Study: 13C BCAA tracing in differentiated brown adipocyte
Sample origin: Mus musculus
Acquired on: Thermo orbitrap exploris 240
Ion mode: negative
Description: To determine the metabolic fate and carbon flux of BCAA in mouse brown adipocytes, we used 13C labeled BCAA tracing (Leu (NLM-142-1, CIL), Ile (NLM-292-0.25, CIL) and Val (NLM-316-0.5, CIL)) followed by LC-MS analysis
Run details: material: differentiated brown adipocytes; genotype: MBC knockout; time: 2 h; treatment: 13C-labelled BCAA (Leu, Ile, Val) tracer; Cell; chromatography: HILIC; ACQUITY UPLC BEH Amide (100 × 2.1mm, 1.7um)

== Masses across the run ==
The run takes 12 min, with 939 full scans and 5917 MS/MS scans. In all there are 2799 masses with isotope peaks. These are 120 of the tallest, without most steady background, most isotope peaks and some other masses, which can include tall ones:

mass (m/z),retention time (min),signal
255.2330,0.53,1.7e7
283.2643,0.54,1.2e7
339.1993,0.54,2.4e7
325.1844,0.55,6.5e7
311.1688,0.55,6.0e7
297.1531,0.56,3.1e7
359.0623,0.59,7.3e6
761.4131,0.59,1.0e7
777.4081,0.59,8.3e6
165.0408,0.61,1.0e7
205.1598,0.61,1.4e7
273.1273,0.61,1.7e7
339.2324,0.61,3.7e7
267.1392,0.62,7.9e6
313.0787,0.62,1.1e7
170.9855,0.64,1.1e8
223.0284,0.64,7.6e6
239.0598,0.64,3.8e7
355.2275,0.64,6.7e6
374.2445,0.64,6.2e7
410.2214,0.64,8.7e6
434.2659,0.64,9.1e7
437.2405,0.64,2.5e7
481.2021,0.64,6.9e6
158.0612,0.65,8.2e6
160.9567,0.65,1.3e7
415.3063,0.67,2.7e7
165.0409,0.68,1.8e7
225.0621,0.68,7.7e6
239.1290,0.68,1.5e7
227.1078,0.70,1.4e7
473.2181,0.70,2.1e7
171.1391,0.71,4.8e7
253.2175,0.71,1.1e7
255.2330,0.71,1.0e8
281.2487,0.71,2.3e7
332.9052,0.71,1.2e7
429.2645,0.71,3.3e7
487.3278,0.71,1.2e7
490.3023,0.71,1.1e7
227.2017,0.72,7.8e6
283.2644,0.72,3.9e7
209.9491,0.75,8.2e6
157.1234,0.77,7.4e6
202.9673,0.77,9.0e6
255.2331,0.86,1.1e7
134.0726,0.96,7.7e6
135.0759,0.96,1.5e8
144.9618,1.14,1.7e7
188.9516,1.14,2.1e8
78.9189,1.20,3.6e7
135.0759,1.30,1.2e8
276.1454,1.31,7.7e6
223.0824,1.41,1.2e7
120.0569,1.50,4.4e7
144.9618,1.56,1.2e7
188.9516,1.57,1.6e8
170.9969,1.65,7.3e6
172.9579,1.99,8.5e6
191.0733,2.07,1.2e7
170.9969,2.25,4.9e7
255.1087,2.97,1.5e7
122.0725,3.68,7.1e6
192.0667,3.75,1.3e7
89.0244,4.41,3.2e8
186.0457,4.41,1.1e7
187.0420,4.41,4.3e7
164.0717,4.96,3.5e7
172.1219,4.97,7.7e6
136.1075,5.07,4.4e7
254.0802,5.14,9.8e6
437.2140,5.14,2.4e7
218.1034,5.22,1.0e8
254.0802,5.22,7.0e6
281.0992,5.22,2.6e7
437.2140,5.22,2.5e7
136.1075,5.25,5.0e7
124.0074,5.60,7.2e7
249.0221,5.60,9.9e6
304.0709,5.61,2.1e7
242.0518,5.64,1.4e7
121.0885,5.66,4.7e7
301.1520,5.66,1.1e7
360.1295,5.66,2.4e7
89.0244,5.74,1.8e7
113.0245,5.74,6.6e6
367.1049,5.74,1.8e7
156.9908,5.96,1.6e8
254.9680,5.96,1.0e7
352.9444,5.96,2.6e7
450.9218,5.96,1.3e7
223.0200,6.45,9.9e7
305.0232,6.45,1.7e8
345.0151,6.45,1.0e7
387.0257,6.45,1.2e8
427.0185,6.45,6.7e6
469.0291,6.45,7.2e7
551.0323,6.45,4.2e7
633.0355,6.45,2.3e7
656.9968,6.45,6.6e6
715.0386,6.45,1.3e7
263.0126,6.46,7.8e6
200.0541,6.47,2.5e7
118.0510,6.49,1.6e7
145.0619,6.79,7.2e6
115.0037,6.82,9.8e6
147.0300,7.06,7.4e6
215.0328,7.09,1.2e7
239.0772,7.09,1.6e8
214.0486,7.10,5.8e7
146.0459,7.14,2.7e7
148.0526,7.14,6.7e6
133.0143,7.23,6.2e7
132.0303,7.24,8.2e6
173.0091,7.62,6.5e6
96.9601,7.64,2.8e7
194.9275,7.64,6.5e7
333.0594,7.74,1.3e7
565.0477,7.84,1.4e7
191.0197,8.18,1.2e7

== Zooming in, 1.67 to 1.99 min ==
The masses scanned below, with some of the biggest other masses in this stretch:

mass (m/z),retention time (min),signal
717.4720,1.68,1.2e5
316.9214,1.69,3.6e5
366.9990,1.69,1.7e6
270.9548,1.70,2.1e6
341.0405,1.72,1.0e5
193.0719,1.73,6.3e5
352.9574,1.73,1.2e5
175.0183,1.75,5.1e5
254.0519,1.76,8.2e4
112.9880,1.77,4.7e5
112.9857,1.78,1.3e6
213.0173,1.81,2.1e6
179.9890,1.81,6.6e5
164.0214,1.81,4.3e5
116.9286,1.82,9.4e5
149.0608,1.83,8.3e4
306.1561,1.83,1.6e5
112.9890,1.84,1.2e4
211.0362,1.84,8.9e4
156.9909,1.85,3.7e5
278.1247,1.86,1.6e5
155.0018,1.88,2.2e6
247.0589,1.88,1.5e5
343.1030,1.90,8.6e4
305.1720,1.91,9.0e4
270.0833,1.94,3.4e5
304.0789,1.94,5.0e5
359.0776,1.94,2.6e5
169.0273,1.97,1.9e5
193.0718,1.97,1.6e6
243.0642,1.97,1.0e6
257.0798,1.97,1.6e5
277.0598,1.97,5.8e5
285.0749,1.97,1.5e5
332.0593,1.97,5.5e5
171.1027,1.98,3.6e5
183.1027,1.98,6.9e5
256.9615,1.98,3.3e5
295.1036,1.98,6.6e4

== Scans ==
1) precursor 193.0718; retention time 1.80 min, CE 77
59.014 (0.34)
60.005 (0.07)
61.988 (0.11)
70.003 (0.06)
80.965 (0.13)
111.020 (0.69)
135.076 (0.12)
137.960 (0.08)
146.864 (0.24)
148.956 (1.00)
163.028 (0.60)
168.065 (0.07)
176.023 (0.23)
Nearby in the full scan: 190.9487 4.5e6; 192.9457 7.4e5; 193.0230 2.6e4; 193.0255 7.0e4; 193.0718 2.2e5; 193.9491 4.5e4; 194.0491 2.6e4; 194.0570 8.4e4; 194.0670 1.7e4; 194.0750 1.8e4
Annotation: The ion is C7H13O6-. A better scan would help confirm this. Some main peaks are unassigned, so the spectrum may be mixed. The spectrum may be mixed.

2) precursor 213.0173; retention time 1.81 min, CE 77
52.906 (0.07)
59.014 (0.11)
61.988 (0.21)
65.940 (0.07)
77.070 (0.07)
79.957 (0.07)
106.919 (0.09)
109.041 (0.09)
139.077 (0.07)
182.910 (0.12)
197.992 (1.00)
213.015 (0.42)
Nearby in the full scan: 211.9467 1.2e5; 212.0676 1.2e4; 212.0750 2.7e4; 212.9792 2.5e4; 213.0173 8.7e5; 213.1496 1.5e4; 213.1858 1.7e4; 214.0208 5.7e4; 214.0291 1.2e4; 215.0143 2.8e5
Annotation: Ion formula probably C7H5N2O6-.

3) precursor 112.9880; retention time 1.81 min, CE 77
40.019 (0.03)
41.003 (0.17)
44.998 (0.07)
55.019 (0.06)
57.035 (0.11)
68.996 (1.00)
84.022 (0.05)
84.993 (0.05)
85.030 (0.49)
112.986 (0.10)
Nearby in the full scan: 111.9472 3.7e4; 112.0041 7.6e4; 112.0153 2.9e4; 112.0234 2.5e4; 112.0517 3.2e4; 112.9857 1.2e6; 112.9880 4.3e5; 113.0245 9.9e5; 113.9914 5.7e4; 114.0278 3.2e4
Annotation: Ion formula probably C4HO4-. A better scan would help confirm this. The spectrum may be mixed.

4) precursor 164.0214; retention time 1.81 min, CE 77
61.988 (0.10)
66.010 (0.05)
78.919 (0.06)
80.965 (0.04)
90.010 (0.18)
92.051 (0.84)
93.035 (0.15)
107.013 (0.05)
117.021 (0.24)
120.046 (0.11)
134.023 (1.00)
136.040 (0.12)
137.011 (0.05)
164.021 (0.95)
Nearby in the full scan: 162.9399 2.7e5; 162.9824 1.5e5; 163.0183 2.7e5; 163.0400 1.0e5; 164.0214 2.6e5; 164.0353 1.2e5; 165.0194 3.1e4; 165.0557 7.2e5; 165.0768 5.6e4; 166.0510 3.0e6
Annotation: Unassigned.

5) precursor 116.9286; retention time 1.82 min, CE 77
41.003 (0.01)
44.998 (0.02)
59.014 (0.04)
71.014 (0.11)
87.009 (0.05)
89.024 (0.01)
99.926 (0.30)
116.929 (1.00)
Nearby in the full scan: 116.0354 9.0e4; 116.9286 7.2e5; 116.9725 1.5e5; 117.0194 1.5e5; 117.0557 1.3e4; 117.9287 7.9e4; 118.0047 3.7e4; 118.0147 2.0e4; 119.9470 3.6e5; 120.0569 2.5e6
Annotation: No confident match or formula.

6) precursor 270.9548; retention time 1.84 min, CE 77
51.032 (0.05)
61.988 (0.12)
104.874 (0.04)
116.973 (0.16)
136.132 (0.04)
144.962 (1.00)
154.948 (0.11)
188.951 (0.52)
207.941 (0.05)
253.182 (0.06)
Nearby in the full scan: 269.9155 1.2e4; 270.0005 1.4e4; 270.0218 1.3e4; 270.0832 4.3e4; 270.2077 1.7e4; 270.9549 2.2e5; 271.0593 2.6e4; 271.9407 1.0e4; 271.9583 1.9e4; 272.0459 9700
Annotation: Reads as inorganic or metal-containing ion.

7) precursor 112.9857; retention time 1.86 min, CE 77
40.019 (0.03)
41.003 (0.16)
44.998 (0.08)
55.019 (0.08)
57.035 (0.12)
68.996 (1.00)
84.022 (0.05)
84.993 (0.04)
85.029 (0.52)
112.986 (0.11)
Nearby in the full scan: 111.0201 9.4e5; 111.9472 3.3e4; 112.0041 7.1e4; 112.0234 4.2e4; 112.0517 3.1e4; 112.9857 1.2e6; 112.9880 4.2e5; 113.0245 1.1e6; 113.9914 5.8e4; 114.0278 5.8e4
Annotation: Likely Trifluoroacetic acid, O=C(O)C(F)(F)F (C2HF3O2, [M-H]-). The spectrum may be mixed.
Possible structures for C2HF3O2 [M-H]- (probability): Trifluoroacetic acid, O=C(O)C(F)(F)F: 0.77 | other: 0.23
Peak formulas, by exact mass: 68.996 = CF3- (CO2 lost) | 112.986 = C2F3O2- (precursor)

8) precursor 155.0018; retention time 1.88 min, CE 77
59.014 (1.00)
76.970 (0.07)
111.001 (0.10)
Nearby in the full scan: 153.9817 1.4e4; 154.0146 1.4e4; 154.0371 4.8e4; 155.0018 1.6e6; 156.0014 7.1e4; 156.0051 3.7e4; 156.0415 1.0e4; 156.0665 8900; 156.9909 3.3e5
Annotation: Ion formula probably C3H7O5S-. A better scan would help confirm this.
Peak formulas, by exact mass: 59.014 = C2H3O2- (CH4O3S lost) | 76.970 = CHO2S- (C2H6O3 lost)

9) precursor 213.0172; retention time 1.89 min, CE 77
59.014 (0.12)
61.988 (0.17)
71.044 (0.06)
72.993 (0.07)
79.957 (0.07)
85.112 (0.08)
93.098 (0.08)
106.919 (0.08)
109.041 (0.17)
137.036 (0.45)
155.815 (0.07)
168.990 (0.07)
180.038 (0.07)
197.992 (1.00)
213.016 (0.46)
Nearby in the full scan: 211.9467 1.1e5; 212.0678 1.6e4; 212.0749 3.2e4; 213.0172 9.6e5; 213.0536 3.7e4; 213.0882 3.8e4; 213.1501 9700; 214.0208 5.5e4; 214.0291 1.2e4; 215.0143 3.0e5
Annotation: Ion formula probably C7H5N2O6-.
Peak formulas, by exact mass: 72.993 = C2HO3- | 213.016 = C7H5N2O6- (precursor)

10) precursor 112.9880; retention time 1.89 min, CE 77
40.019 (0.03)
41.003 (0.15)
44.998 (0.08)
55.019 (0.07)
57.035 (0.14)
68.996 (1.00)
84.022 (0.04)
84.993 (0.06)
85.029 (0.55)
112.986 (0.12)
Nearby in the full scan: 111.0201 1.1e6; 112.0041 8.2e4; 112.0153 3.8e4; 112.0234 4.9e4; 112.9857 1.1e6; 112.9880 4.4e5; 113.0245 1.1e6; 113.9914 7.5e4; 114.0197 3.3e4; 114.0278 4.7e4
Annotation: The ion is C4HO4-. A better scan would help confirm this. The spectrum may be mixed.

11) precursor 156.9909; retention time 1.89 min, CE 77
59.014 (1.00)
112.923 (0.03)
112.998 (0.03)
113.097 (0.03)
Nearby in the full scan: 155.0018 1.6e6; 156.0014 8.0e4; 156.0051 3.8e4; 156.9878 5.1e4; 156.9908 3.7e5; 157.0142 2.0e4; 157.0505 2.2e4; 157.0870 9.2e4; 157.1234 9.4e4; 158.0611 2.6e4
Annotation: Neutral losses: H3PO4 to 59.014. Fragments with one fitting formula: 59.014 C2H3O2-. The spectrum may be mixed.

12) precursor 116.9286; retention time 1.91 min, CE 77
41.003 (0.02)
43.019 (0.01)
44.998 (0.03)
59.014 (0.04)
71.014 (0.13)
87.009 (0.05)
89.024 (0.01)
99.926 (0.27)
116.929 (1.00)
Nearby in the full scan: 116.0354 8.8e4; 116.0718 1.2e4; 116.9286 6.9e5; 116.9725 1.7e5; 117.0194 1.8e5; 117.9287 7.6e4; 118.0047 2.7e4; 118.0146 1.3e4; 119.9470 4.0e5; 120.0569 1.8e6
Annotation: No annotation.

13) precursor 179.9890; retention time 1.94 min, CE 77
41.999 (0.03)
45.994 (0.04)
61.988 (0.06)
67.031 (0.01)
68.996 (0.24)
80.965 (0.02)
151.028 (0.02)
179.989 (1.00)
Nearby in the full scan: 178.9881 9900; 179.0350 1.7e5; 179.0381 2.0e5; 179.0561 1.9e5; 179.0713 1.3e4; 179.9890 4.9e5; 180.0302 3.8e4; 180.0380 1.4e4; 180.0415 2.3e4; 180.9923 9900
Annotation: Ion formula probably C3F6NO-. A better scan would help confirm this.
Peak formulas, by exact mass: 41.999 = CNO- | 68.996 = CF3- | 179.989 = C3F6NO- (precursor)

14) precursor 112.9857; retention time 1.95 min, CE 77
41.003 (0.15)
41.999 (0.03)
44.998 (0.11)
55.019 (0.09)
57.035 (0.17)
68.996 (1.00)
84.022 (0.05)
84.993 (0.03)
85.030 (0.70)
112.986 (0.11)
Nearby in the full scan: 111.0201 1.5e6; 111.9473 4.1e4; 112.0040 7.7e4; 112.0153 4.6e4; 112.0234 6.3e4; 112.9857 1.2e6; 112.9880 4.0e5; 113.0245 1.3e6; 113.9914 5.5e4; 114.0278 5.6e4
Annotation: C2F3O2-; most likely C2HF3O2 as [M-H]-. No structure assigned. The spectrum may be mixed.

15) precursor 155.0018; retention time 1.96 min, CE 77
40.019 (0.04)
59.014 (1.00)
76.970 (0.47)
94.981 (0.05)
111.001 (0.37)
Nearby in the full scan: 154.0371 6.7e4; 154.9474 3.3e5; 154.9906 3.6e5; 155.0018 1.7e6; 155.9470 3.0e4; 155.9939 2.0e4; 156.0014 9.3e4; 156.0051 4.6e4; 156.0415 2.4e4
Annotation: [M+CH3COO]- of CH4O3S; best candidate, uncertain: Methanesulfonic acid, CS(=O)(=O)O. Another ion of the same compound would help confirm this.
Peak formulas, by exact mass: 59.014 = C2H3O2- (CH4O3S lost) | 76.970 = CHO2S- (C2H6O3 lost) | 94.981 = CH3O3S- (C2H4O2 lost)

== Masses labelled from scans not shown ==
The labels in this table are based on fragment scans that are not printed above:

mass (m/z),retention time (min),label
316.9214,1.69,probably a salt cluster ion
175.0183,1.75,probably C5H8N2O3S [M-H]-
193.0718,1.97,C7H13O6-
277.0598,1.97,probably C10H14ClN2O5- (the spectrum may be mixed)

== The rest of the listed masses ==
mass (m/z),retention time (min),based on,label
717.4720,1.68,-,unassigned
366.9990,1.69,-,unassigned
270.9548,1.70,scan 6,probably an inorganic or metal-containing ion
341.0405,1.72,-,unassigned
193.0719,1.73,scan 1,probably C7H13O6- (the spectrum may be mixed)
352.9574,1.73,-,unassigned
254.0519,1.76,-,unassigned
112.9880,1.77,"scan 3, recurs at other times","tentatively C4HO4- (the spectrum may be mixed) (perhaps background, or a peak's tail)"
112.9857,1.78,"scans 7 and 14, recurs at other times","likely Trifluoroacetic acid, C2HF3O2 [M-H]- (the spectrum may be mixed), usually a lab contaminant (perhaps background, or a peak's tail)"
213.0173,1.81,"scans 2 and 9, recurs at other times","tentatively C7H5N2O6- (perhaps background, or a peak's tail)"
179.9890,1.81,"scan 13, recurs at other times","tentatively C3F6NO- (perhaps background, or a peak's tail)"
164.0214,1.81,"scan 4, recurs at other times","unassigned (perhaps background, or a peak's tail)"
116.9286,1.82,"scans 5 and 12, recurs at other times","unassigned (perhaps background, or a peak's tail)"
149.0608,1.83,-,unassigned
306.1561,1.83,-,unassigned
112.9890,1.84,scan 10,probably C4HO4- (the spectrum may be mixed)
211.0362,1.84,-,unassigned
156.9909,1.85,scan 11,unassigned
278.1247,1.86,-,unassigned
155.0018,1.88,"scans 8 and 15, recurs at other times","tentatively Methanesulfonic acid, CH4O3S [M+CH3COO]-, usually a lab contaminant (perhaps background, or a peak's tail)"
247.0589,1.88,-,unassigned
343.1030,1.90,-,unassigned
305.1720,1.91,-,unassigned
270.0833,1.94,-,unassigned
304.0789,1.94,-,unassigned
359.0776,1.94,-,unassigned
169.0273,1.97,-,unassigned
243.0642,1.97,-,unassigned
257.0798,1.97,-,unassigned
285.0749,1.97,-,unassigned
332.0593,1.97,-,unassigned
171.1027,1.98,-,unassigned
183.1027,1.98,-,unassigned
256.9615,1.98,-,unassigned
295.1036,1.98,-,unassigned